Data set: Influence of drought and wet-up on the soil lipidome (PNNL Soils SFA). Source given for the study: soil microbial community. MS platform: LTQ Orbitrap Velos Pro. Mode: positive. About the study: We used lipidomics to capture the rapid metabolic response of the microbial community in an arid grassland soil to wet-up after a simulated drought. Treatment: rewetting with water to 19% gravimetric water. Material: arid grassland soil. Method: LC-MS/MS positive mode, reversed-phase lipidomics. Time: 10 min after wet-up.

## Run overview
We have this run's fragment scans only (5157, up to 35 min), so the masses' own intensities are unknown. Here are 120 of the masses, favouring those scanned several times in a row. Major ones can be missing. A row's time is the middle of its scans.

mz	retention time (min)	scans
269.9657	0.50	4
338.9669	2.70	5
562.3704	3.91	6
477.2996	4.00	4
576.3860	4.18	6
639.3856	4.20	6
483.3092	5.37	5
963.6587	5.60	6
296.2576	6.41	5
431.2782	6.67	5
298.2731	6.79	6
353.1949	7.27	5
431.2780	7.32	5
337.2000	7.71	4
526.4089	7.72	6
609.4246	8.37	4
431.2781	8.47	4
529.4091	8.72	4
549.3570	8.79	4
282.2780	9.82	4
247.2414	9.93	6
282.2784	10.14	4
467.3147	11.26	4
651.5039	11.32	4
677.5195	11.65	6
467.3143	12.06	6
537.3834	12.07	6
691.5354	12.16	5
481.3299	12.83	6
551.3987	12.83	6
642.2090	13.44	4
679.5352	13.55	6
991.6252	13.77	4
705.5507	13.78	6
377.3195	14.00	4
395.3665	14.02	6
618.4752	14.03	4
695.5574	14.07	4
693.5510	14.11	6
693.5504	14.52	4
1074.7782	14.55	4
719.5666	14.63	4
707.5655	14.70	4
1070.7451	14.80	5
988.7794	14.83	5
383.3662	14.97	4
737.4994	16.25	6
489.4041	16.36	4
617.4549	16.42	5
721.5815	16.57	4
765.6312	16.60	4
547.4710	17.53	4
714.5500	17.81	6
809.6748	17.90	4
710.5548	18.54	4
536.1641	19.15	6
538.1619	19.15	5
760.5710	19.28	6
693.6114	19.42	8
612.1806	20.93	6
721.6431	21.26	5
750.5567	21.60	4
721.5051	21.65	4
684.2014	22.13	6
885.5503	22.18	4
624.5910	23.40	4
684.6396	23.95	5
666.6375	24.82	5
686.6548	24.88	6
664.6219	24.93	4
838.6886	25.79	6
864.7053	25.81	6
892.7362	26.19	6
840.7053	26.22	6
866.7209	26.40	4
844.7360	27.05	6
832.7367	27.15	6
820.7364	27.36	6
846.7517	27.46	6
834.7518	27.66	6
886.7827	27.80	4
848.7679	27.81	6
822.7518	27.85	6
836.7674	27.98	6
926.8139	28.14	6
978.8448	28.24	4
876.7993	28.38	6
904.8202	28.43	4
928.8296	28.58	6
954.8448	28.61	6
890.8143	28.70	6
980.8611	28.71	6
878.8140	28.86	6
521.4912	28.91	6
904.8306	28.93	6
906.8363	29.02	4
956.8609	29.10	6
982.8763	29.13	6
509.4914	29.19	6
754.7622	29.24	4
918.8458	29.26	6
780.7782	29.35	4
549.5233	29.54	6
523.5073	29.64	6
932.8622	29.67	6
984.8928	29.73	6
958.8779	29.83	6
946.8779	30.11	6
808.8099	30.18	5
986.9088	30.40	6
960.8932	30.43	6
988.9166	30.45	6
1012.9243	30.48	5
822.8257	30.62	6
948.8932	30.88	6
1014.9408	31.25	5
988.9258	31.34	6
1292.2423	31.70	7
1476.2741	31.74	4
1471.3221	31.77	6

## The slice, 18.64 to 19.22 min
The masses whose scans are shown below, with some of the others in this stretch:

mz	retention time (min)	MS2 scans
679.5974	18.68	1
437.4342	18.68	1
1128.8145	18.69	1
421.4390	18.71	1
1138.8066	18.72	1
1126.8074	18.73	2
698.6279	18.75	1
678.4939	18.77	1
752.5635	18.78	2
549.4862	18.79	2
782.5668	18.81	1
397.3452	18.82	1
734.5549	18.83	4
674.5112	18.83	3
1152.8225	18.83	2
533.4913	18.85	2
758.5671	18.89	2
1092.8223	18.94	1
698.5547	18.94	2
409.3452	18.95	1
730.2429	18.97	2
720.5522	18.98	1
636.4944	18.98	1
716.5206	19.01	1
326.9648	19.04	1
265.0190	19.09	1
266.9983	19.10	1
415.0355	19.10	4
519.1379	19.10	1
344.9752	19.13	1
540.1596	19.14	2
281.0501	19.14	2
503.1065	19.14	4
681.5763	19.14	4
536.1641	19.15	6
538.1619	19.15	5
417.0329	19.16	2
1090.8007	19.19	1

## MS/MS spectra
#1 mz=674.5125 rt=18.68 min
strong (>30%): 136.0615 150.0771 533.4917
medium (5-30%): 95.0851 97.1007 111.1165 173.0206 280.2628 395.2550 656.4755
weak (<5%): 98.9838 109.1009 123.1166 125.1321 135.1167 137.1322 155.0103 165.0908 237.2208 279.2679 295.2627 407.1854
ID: Likely formula C37H72NO7P ([M+H]+, ion C37H73NO7P+). Confidence 0.79. Class: Glycerophospholipids.
Peak formulas, by exact mass: 95.0851 C7H11+; 97.1007 C7H13+; 109.1009 C8H13+; 111.1165 C8H15+; 125.1321 C9H17+; 173.0206 C3H10O6P+; 237.2208 C16H29O+; 279.2679 C19H35O+; 280.2628 C18H34NO+; 395.2550 C19H40O6P+; 533.4917 C35H65O3+ (loss of C2H8NO4P)

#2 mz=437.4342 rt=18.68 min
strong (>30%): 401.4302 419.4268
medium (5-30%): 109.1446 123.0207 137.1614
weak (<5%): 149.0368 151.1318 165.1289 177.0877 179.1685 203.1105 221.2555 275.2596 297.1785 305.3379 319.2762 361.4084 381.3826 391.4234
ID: Composition C29H57O2+; not identified further. A better scan would help confirm this.

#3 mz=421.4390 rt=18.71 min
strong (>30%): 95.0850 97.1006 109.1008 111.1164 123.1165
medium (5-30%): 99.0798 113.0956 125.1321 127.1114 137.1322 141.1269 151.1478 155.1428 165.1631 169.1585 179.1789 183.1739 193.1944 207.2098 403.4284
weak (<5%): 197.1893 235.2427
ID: Likely formula C29H56O ([M+H]+, ion C29H57O+). Confidence 0.80.
Chance of each structure for C29H56O [M+H]+: nonacos-10-en-2-one, CCCCCCCCCCCCCCCCCCC=CCCCCCCCC(C)=O 0.18; other 0.82
Peak formulas, by exact mass: 95.0850 C7H11+; 97.1006 C7H13+; 99.0798 C6H11O+; 109.1008 C8H13+; 111.1164 C8H15+; 113.0956 C7H13O+; 123.1165 C9H15+; 125.1321 C9H17+; 127.1114 C8H15O+; 137.1322 C10H17+; 141.1269 C9H17O+; 151.1478 C11H19+; 155.1428 C10H19O+; 165.1631 C12H21+; 169.1585 C11H21O+; 179.1789 C13H23+; 183.1739 C12H23O+; 193.1944 C14H25+; 207.2098 C15H27+; 403.4284 C29H55+ (loss of H2O)

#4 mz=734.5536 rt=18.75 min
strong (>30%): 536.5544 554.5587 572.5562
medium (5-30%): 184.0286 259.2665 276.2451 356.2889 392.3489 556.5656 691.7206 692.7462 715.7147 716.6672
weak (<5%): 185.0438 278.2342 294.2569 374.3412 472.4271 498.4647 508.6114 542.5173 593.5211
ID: Composition C43H76NO8+; not identified further. A better scan would help confirm this.

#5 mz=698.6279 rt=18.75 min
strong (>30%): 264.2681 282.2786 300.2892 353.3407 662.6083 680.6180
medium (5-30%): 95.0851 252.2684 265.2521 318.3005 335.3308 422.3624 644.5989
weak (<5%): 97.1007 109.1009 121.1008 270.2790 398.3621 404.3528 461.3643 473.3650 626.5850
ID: Likely formula C42H83NO6 ([M+H]+, ion C42H84NO6+). Confidence 0.99.
Peak formulas, by exact mass: 95.0851 C7H11+; 109.1009 C8H13+; 252.2684 C17H34N+; 264.2681 C18H34N+; 265.2521 C18H33O+; 270.2790 C17H36NO+; 282.2786 C18H36NO+; 300.2892 C18H38NO2+; 318.3005 C18H40NO3+; 335.3308 C23H43O+; 353.3407 C23H45O2+; 626.5850 C42H76NO2+; 644.5989 C42H78NO3+ (loss of 3 H2O); 662.6083 C42H80NO4+ (loss of 2 H2O); 680.6180 C42H82NO5+ (loss of H2O)

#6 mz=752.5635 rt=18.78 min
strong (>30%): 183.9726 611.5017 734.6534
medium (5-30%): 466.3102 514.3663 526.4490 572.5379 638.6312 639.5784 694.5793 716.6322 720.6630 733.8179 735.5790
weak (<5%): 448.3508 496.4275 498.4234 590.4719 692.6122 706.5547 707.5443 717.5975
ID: Best ion formula, uncertain: C43H78NO9+. This ion alone may not settle the call.

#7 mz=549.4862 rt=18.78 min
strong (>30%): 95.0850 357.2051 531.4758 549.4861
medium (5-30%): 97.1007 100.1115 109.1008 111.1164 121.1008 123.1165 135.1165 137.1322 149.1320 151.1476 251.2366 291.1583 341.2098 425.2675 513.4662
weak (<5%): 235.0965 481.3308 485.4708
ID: Composition C35H65O4+; not identified further. Confidence 0.99.
Peak formulas, by exact mass: 95.0850 C7H11+; 97.1007 C7H13+; 109.1008 C8H13+; 111.1164 C8H15+; 121.1008 C9H13+; 123.1165 C9H15+; 135.1165 C10H15+; 137.1322 C10H17+; 149.1320 C11H17+; 151.1476 C11H19+; 251.2366 C17H31O+; 485.4708 C34H61O+ (loss of CH2O2 + H2O); 513.4662 C35H61O2+ (loss of 2 H2O); 531.4758 C35H63O3+ (loss of H2O); 549.4861 C35H65O4+ (precursor)

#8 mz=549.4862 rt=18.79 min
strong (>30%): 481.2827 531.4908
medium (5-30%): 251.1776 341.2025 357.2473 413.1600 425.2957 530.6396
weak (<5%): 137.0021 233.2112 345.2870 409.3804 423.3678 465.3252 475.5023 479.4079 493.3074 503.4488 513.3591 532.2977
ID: Composition C35H65O4+; not identified further. A better scan would help confirm this. Much of the strong signal is not assigned to this ion.

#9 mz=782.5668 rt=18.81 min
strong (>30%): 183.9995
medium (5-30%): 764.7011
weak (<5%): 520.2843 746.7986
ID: Probably PC 36:4, C44H80NO8P, as [M+H]+. Confidence 0.80.
Peak formulas, by exact mass: 183.9995 C3H7NO6P+

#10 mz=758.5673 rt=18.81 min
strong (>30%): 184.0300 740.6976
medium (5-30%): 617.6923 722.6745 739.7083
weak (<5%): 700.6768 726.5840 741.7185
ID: Probably PC 34:2, C42H80NO8P, as [M+H]+. A better scan would help confirm this. Confidence 0.77.

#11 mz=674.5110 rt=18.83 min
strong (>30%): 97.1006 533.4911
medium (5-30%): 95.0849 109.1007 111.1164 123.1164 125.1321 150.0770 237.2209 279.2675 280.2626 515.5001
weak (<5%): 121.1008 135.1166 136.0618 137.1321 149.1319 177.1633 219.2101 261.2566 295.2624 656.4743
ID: Likely formula C37H72NO7P ([M+H]+, ion C37H73NO7P+). Confidence 0.80. Class: Glycerophospholipids.
Peak formulas, by exact mass: 95.0849 C7H11+; 97.1006 C7H13+; 109.1007 C8H13+; 111.1164 C8H15+; 121.1008 C9H13+; 123.1164 C9H15+; 125.1321 C9H17+; 137.1321 C10H17+; 237.2209 C16H29O+; 279.2675 C19H35O+; 280.2626 C18H34NO+; 515.5001 C32H67O4+ (loss of C5H6NO3P); 533.4911 C35H65O3+ (loss of C2H8NO4P)

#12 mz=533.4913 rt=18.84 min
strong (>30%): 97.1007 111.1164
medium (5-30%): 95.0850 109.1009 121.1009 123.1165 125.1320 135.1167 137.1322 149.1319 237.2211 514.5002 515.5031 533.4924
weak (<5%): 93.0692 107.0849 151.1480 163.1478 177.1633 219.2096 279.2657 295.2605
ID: Best ion formula, uncertain: C35H65O3+. Confidence 0.71.
Peak formulas, by exact mass: 95.0850 C7H11+; 97.1007 C7H13+; 107.0849 C8H11+; 109.1009 C8H13+; 111.1164 C8H15+; 121.1009 C9H13+; 123.1165 C9H15+; 125.1320 C9H17+; 135.1167 C10H15+; 137.1322 C10H17+; 149.1319 C11H17+; 151.1480 C11H19+; 163.1478 C12H19+; 219.2096 C16H27+; 237.2211 C16H29O+; 533.4924 C35H65O3+ (precursor)

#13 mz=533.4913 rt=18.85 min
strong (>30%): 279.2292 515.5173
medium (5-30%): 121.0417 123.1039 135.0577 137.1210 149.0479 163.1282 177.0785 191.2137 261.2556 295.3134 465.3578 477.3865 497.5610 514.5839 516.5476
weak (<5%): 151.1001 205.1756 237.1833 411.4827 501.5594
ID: Best ion formula, uncertain: C35H65O3+. A better scan would help confirm this. Much of the strong signal is not assigned to this ion.

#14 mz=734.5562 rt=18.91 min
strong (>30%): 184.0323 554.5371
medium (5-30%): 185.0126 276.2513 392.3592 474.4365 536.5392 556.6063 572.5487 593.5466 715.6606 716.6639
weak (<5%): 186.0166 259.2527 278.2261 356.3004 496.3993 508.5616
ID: Best ion formula, uncertain: C43H76NO8+. A better scan would help confirm this.

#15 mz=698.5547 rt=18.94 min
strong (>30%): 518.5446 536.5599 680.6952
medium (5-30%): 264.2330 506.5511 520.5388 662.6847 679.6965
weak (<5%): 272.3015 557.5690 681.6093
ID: Likely inorganic or metal-containing ion. Confidence 0.80.

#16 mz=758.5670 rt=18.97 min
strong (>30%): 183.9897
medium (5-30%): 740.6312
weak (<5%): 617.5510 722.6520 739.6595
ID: Best ion formula, uncertain: C42H81NO8P+. A better scan would help confirm this. Much of the strong signal is not assigned to this ion.

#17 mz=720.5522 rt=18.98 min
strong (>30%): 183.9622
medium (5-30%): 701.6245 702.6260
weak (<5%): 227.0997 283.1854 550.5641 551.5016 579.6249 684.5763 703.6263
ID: Best ion formula, uncertain: C39H79NO8P+. A better scan would help confirm this.

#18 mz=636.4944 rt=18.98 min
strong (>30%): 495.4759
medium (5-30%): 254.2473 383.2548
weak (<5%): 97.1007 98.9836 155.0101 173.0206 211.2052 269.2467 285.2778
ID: Likely formula C34H70NO7P ([M+H]+, ion C34H71NO7P+). Confidence 1.00. Class: Glycerophospholipids.
Peak formulas, by exact mass: 173.0206 C3H10O6P+; 211.2052 C14H27O+; 254.2473 C16H32NO+; 383.2548 C18H40O6P+; 495.4759 C32H63O3+ (loss of C2H8NO4P)

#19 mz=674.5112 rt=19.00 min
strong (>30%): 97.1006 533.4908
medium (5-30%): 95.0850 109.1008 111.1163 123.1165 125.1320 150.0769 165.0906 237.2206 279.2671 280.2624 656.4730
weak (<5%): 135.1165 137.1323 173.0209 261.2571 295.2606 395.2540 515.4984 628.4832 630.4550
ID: Likely formula C37H72NO7P ([M+H]+, ion C37H73NO7P+). Confidence 0.80. Class: Glycerophospholipids.
Peak formulas, by exact mass: 95.0850 C7H11+; 97.1006 C7H13+; 109.1008 C8H13+; 111.1163 C8H15+; 123.1165 C9H15+; 125.1320 C9H17+; 137.1323 C10H17+; 165.0906 C10H13O2+; 237.2206 C16H29O+; 279.2671 C19H35O+; 280.2624 C18H34NO+; 533.4908 C35H65O3+ (loss of C2H8NO4P)

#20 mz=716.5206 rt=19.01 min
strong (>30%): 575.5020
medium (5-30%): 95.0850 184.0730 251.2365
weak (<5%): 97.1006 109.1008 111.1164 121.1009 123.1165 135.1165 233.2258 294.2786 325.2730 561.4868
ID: Composition C39H75NO8P+; not identified further. Confidence 1.00. Class: Glycerophospholipids.
Peak formulas, by exact mass: 95.0850 C7H11+; 184.0730 C5H15NO4P+; 251.2365 C17H31O+; 325.2730 C20H37O3+; 575.5020 C37H67O4+ (loss of C2H8NO4P)

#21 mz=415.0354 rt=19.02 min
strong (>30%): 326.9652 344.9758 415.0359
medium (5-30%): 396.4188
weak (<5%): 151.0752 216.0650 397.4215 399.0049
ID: Likely inorganic or metal-containing ion. Confidence 0.80.

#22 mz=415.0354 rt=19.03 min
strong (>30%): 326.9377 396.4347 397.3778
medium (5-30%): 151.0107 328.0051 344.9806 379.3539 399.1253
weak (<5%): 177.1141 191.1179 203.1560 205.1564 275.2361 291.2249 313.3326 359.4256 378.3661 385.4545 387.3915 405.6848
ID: Likely inorganic or metal-containing ion. A better scan would help confirm this. Confidence 0.78.

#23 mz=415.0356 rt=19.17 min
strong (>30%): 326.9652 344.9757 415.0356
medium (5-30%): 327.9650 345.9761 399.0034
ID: Likely inorganic or metal-containing ion. Confidence 0.80.

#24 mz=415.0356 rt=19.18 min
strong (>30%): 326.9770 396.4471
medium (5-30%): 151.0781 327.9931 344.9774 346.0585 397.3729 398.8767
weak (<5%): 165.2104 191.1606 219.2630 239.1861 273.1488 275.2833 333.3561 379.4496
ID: Likely inorganic or metal-containing ion. A better scan would help confirm this. Confidence 0.78.

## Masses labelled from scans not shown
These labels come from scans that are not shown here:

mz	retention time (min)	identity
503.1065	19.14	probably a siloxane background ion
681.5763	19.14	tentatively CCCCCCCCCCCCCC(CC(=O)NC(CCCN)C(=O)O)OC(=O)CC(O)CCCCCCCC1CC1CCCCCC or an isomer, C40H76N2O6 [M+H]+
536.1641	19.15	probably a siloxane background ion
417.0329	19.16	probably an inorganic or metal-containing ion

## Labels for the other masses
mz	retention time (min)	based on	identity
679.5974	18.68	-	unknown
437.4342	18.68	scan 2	probably C29H57O2+
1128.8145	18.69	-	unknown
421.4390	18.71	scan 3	probably C29H56O [M+H]+
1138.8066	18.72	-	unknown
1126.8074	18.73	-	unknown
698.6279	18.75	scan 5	probably C42H83NO6 [M+H]+
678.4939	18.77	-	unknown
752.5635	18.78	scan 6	tentatively C43H78NO9+
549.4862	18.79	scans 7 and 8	C35H65O4+
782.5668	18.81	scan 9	likely PC 36:4, C44H80NO8P [M+H]+
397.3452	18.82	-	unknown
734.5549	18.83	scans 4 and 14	probably C43H76NO8+
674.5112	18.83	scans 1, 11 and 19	probably C37H72NO7P [M+H]+
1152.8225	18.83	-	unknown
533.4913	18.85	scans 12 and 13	tentatively C35H65O3+
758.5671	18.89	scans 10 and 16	likely PC 34:2, C42H80NO8P [M+H]+
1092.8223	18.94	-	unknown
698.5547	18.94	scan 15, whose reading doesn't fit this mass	unknown
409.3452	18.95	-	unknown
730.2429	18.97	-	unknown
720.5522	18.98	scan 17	tentatively C39H79NO8P+
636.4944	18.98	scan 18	probably C34H70NO7P [M+H]+
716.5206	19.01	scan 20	C39H75NO8P+
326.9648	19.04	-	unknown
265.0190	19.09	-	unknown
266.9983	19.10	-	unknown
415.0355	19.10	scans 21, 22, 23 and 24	probably an inorganic or metal-containing ion
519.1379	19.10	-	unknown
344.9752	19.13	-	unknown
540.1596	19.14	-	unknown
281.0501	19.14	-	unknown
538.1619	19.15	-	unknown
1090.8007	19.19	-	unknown